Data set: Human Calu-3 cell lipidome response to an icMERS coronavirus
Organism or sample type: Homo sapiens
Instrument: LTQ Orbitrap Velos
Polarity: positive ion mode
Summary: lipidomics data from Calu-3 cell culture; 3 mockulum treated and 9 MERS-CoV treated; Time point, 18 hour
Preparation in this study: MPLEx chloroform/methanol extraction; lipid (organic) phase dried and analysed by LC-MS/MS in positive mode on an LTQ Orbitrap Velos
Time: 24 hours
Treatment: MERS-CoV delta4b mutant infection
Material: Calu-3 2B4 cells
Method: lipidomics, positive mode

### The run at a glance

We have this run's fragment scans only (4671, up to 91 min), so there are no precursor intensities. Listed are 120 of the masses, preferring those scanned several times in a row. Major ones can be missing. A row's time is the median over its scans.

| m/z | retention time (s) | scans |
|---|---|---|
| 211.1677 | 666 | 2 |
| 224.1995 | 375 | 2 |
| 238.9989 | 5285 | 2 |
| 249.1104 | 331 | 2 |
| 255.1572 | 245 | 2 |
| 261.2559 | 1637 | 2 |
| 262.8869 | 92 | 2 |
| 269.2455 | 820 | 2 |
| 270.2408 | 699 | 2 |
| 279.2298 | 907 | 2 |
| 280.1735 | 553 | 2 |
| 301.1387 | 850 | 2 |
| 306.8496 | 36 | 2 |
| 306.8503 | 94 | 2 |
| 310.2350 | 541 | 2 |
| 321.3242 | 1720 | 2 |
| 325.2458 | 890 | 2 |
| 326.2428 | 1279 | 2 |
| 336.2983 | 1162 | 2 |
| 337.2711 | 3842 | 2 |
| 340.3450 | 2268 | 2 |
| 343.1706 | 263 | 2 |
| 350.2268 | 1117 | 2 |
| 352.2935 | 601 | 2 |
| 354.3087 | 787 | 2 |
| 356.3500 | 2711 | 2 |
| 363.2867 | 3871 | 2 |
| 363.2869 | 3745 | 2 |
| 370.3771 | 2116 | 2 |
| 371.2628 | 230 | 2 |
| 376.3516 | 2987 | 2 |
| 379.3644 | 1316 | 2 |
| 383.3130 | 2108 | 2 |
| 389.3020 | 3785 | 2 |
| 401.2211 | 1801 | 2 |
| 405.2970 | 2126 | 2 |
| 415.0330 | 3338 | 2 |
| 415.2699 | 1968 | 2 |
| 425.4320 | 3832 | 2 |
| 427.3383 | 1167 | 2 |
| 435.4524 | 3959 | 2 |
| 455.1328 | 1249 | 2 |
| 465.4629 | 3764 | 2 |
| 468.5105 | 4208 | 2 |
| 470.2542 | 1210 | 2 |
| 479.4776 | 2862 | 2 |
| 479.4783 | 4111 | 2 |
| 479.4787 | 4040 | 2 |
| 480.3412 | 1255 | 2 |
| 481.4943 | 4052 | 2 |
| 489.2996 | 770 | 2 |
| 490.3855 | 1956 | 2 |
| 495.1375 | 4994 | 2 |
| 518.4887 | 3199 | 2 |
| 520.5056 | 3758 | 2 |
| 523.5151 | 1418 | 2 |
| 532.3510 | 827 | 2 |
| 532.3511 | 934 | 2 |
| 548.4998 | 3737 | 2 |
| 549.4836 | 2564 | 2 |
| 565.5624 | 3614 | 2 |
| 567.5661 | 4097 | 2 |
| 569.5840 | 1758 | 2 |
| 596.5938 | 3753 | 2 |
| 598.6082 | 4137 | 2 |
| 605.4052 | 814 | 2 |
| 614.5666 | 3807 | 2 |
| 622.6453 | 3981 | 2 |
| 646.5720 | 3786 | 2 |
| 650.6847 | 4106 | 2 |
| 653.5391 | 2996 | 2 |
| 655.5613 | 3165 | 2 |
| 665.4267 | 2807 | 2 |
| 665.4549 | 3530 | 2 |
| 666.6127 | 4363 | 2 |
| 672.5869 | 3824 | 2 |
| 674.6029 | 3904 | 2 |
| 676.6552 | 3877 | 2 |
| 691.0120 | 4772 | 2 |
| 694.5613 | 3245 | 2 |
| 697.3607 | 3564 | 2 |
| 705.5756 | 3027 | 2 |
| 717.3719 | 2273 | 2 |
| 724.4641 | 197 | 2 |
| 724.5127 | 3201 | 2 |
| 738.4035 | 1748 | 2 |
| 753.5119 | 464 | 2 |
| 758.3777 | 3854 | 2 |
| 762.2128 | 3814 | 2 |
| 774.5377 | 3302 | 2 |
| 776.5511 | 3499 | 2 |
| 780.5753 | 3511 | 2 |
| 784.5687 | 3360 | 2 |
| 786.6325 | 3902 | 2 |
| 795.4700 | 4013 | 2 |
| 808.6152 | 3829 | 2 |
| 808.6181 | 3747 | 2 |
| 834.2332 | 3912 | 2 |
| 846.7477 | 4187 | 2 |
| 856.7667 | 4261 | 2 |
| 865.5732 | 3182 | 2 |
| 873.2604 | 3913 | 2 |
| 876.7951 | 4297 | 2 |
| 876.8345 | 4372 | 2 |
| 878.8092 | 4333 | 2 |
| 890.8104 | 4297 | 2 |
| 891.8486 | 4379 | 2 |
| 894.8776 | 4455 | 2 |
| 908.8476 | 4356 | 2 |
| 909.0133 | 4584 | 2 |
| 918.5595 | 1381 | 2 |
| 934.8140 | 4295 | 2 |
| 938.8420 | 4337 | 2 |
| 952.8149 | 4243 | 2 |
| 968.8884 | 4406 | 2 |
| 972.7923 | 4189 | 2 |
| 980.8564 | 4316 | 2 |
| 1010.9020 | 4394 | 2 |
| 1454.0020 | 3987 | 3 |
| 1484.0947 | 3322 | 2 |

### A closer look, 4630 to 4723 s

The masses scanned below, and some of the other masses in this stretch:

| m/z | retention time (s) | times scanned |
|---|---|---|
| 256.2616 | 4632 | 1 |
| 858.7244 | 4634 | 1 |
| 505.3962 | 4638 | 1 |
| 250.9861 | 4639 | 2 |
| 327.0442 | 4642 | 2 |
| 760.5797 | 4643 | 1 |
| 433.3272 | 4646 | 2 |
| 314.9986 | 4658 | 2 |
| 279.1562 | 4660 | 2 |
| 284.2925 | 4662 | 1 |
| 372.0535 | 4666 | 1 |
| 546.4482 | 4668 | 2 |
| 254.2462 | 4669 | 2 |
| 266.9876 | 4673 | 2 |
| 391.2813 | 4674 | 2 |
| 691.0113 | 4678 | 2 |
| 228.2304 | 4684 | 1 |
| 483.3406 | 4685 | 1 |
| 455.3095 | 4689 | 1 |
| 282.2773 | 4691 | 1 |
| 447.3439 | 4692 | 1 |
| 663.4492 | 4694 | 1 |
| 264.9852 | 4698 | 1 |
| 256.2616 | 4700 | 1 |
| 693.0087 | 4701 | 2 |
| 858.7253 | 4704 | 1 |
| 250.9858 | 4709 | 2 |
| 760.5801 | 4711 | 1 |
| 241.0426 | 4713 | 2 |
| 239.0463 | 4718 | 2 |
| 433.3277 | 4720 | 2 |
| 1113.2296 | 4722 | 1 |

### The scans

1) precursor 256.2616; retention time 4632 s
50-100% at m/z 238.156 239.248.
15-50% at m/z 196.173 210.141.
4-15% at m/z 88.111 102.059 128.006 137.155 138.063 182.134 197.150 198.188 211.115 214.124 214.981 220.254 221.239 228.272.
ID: Ion formula probably C16H34NO+. Much of the strong signal is not assigned to this ion.

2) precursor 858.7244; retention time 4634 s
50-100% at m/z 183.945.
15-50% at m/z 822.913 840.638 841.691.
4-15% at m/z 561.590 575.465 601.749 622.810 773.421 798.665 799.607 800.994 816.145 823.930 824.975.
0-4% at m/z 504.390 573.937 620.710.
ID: Ion formula probably C50H101NO7P+. Another ion of the same compound would help confirm this. Much of the strong signal is not assigned to this ion.

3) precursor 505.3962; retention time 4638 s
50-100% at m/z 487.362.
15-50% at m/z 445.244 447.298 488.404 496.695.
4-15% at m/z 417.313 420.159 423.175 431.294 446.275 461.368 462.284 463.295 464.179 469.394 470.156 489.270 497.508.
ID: Ion formula probably C30H53N2O4+. A better scan would help confirm this.

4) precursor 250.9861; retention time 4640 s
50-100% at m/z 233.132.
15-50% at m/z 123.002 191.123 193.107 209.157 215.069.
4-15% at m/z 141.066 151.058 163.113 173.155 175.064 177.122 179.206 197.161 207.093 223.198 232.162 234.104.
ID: Reads as inorganic or metal-containing ion. A better scan would help confirm this. Estimated probability 0.78.

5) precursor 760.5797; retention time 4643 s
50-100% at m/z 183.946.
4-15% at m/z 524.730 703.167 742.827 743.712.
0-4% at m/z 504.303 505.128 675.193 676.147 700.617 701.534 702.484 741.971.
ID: Ion formula probably C42H83NO8P+. A better scan would help confirm this. Much of the strong signal is not assigned to this ion.

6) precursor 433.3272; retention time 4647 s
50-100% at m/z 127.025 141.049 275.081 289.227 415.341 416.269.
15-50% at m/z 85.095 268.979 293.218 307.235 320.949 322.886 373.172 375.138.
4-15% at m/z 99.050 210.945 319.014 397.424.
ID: Ion formula probably C27H45O4+. A better scan would help confirm this. Much of the strong signal is not assigned to this ion.

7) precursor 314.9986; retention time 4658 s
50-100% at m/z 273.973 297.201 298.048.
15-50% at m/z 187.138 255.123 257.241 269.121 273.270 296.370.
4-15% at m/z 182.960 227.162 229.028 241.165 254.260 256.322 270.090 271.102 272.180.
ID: Reads as inorganic or metal-containing ion. A better scan would help confirm this. Estimated probability 0.78.

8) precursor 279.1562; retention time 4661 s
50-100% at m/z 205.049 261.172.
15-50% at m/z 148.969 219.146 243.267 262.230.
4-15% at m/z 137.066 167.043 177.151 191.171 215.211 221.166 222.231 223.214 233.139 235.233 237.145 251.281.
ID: The ion is C16H23O4+. A better scan would help confirm this. Much of the strong signal is not assigned to this ion.

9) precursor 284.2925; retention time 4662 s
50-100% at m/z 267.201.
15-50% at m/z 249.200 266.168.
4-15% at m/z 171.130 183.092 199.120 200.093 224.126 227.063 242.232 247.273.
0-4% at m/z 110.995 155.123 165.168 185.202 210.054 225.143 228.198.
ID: Ion formula probably C18H38NO+. Much of the strong signal is not assigned to this ion.

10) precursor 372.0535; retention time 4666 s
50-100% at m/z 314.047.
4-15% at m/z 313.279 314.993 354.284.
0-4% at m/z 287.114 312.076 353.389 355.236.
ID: Reads as inorganic or metal-containing ion. A better scan would help confirm this. Estimated probability 0.78.

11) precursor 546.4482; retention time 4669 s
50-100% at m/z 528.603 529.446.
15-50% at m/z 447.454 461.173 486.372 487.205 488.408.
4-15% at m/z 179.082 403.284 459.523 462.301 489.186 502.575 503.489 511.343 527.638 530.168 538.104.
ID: Ion formula probably C34H60NO4+. Estimated probability 0.57.
Annotated peaks:
m/z 529.446 C34H59NO3+•
m/z 488.408 C31H54NO3+
m/z 447.454 C31H59O+
m/z 403.284 C25H39O4+

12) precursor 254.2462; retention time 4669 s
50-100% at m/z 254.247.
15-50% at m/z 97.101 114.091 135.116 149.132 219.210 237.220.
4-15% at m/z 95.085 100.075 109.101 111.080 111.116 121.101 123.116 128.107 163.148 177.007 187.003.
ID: Likely formula C16H31NO ([M+H]+, ion C16H32NO+). Estimated probability 0.90. Class: Fatty Acyls.
Annotated peaks:
m/z 254.247 precursor
m/z 237.220 C16H29O+
m/z 219.210 C16H27+
m/z 135.116 C10H15+
m/z 128.107 C7H14NO+
m/z 123.116 C9H15+
m/z 121.101 C9H13+
m/z 114.091 C6H12NO+
m/z 111.116 C8H15+
m/z 111.080 C7H11O+
m/z 109.101 C8H13+
m/z 100.075 C5H10NO+
m/z 97.101 C7H13+
m/z 95.085 C7H11+

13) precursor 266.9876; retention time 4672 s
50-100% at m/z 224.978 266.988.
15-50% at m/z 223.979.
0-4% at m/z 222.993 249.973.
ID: Reads as inorganic or metal-containing ion. Estimated probability 0.80.

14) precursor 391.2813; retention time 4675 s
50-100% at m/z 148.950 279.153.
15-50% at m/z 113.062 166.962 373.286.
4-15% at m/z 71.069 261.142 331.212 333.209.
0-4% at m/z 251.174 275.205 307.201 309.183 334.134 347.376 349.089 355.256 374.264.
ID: Ion formula probably C24H39O4+. Much of the strong signal is not assigned to this ion.

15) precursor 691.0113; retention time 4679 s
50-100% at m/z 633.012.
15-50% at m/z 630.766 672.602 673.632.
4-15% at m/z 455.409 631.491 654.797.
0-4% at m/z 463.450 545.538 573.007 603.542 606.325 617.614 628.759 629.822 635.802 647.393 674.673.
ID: Reads as inorganic or metal-containing ion. A better scan would help confirm this. Estimated probability 0.78.

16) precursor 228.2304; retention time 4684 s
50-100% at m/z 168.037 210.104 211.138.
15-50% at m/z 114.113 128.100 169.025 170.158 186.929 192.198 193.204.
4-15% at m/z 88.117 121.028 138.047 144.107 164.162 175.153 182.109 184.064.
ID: Ion formula probably C14H30NO+. Much of the strong signal is not assigned to this ion.

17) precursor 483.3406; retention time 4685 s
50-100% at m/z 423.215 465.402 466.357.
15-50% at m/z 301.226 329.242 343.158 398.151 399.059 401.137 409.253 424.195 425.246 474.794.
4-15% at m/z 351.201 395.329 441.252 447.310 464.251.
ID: Ion formula probably C29H48NaO4+. A better scan would help confirm this.

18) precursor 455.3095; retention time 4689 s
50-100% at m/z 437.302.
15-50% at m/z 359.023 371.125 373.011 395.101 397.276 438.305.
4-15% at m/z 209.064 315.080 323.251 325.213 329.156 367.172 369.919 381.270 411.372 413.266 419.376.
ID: Ion formula probably C27H44NaO4+.

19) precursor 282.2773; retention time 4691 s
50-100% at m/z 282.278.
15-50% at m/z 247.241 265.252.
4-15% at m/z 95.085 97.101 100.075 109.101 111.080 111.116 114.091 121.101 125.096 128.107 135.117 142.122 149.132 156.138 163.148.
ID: A weak lead: FA 18:1 amide, C18H35NO, [M+H]+. Estimated probability 0.61.
Annotated peaks:
m/z 282.278 precursor
m/z 265.252 C18H33O+
m/z 247.241 C18H31+
m/z 156.138 C9H18NO+
m/z 149.132 C11H17+
m/z 142.122 C8H16NO+
m/z 135.117 C10H15+
m/z 128.107 C7H14NO+
m/z 125.096 C8H13O+
m/z 121.101 C9H13+
m/z 114.091 C6H12NO+
m/z 111.116 C8H15+
m/z 111.080 C7H11O+
m/z 109.101 C8H13+
m/z 100.075 C5H10NO+
m/z 97.101 C7H13+
m/z 95.085 C7H11+

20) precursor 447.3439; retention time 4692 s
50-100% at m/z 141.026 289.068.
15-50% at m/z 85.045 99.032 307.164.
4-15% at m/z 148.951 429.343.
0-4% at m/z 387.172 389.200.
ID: Ion formula probably C28H47O4+. A better scan would help confirm this. Much of the strong signal is not assigned to this ion.

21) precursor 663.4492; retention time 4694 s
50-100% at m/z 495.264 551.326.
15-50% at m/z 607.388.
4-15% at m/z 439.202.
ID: Tentatively Tris(2,4-di-tert-butylphenyl)phosphate, CC(C)(C)c1ccc(OP(=O)(Oc2ccc(C(C)(C)C)cc2C(C)(C)C)Oc2ccc(C(C)(C)C)cc2C(C)(C)C)c(C(C)(C)C)c1 (C42H63O4P, [M+H]+). Estimated probability 0.54. Class: Organic phosphoric acids and derivatives.
Possible structures for C42H63O4P [M+H]+ (probability):
Tris(2,4-di-tert-butylphenyl)phosphate, CC(C)(C)c1ccc(OP(=O)(Oc2ccc(C(C)(C)C)cc2C(C)(C)C)Oc2ccc(C(C)(C)C)cc2C(C)(C)C)c(C(C)(C)C)c1, p=0.54
tris(3,5-ditert-butylphenyl) phosphate, CC(C)(C)c1cc(OP(=O)(Oc2cc(C(C)(C)C)cc(C(C)(C)C)c2)Oc2cc(C(C)(C)C)cc(C(C)(C)C)c2)cc(C(C)(C)C)c1, p=0.04
not listed, p=0.42
Annotated peaks:
m/z 607.388 C38H56O4P+
m/z 551.326 C34H48O4P+
m/z 495.264 C30H40O4P+
m/z 439.202 C26H32O4P+

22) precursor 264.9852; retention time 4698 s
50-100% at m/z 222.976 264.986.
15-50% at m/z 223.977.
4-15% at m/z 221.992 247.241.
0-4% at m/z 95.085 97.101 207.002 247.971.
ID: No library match. Formula candidates: C4H11O9P2+, score 0.09. Mass differences fit C2H2O to 222.976.

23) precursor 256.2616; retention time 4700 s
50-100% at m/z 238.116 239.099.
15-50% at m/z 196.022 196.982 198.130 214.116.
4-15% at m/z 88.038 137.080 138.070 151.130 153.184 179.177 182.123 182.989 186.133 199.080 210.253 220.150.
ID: Ion formula probably C16H34NO+. Much of the strong signal is not assigned to this ion.

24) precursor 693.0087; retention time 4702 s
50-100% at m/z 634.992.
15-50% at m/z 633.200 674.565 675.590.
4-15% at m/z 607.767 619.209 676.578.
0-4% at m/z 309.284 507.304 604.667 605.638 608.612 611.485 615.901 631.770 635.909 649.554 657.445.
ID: Reads as inorganic or metal-containing ion. A better scan would help confirm this. Estimated probability 0.78.

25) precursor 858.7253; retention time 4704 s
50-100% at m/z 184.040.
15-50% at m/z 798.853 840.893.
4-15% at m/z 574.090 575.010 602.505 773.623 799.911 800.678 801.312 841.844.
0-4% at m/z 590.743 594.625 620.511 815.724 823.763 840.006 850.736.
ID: Ion formula probably C50H101NO7P+. Another ion of the same compound would help confirm this.

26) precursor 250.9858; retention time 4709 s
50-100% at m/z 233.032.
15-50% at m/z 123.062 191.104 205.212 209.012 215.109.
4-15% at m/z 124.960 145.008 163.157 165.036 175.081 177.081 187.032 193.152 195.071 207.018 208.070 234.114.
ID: Reads as inorganic or metal-containing ion. A better scan would help confirm this. Estimated probability 0.78.

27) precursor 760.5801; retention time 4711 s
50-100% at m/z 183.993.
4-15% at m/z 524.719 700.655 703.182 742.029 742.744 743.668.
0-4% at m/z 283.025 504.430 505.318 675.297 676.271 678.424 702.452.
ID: Ion formula probably C42H83NO8P+. A better scan would help confirm this.

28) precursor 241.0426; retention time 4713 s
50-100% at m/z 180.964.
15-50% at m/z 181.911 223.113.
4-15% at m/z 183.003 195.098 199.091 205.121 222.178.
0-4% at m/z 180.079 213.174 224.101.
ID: Reads as inorganic or metal-containing ion. A better scan would help confirm this. Estimated probability 0.78.

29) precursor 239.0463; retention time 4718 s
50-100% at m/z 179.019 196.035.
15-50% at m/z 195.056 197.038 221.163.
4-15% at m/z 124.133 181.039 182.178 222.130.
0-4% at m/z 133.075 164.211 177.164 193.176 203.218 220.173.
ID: Reads as inorganic or metal-containing ion. A better scan would help confirm this. Estimated probability 0.78.

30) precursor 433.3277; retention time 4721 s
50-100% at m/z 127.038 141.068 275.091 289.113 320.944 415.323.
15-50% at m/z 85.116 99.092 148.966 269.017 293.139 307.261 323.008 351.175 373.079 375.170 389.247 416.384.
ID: Ion formula probably C27H45O4+. Much of the strong signal is not assigned to this ion.

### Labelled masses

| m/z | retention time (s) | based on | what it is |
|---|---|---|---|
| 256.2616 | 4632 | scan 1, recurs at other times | tentatively C16H34NO+ (the spectrum may be mixed) (perhaps background, or a peak's tail) |
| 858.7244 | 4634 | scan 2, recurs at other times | tentatively C50H101NO7P+ (the spectrum may be mixed) (perhaps background, or a peak's tail) |
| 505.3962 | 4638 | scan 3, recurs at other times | tentatively C30H53N2O4+ (perhaps background, or a peak's tail) |
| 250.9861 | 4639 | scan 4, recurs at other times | probably an inorganic or metal-containing ion (perhaps background, or a peak's tail) |
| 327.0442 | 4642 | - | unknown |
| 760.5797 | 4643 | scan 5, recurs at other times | tentatively C42H83NO8P+ (the spectrum may be mixed) (perhaps background, or a peak's tail) |
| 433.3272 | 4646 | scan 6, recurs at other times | tentatively C27H45O4+ (the spectrum may be mixed) (perhaps background, or a peak's tail) |
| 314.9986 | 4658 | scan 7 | probably an inorganic or metal-containing ion |
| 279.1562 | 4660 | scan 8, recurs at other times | probably C16H23O4+ (the spectrum may be mixed) (perhaps background, or a peak's tail) |
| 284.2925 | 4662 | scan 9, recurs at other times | tentatively C18H38NO+ (the spectrum may be mixed) (perhaps background, or a peak's tail) |
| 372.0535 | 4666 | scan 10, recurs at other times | probably an inorganic or metal-containing ion (perhaps background, or a peak's tail) |
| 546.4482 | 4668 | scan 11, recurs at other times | tentatively C34H60NO4+ (perhaps background, or a peak's tail) |
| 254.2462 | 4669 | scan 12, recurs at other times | probably C16H31NO [M+H]+ (perhaps background, or a peak's tail) |
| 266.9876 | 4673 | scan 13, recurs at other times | probably an inorganic or metal-containing ion (perhaps background, or a peak's tail) |
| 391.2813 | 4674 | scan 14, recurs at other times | tentatively C24H39O4+ (the spectrum may be mixed) (perhaps background, or a peak's tail) |
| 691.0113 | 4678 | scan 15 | probably an inorganic or metal-containing ion |
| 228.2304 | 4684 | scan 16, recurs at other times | tentatively C14H30NO+ (the spectrum may be mixed) (perhaps background, or a peak's tail) |
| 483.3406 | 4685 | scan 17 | tentatively C29H48NaO4+ |
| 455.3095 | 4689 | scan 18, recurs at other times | tentatively C27H44NaO4+ (perhaps background, or a peak's tail) |
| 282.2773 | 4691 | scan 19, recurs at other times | tentatively FA 18:1 amide, C18H35NO [M+H]+, usually a lab contaminant (perhaps background, or a peak's tail) |
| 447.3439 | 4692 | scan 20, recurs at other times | tentatively C28H47O4+ (the spectrum may be mixed) (perhaps background, or a peak's tail) |
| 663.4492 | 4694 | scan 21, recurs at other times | tentatively Tris(2,4-di-tert-butylphenyl)phosphate, C42H63O4P [M+H]+, usually a lab contaminant (perhaps background, or a peak's tail) |
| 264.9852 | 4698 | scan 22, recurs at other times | unknown (perhaps background, or a peak's tail) |
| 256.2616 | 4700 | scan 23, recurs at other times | tentatively C16H34NO+ (the spectrum may be mixed) (perhaps background, or a peak's tail) |
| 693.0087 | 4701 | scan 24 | probably an inorganic or metal-containing ion |
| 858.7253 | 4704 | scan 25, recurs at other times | tentatively C50H101NO7P+ (perhaps background, or a peak's tail) |
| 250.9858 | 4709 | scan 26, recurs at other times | probably an inorganic or metal-containing ion (perhaps background, or a peak's tail) |
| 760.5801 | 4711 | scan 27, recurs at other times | tentatively C42H83NO8P+ (perhaps background, or a peak's tail) |
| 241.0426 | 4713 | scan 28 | probably an inorganic or metal-containing ion |
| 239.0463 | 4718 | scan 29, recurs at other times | probably an inorganic or metal-containing ion (perhaps background, or a peak's tail) |
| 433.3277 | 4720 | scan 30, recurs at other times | tentatively C27H45O4+ (the spectrum may be mixed) (perhaps background, or a peak's tail) |
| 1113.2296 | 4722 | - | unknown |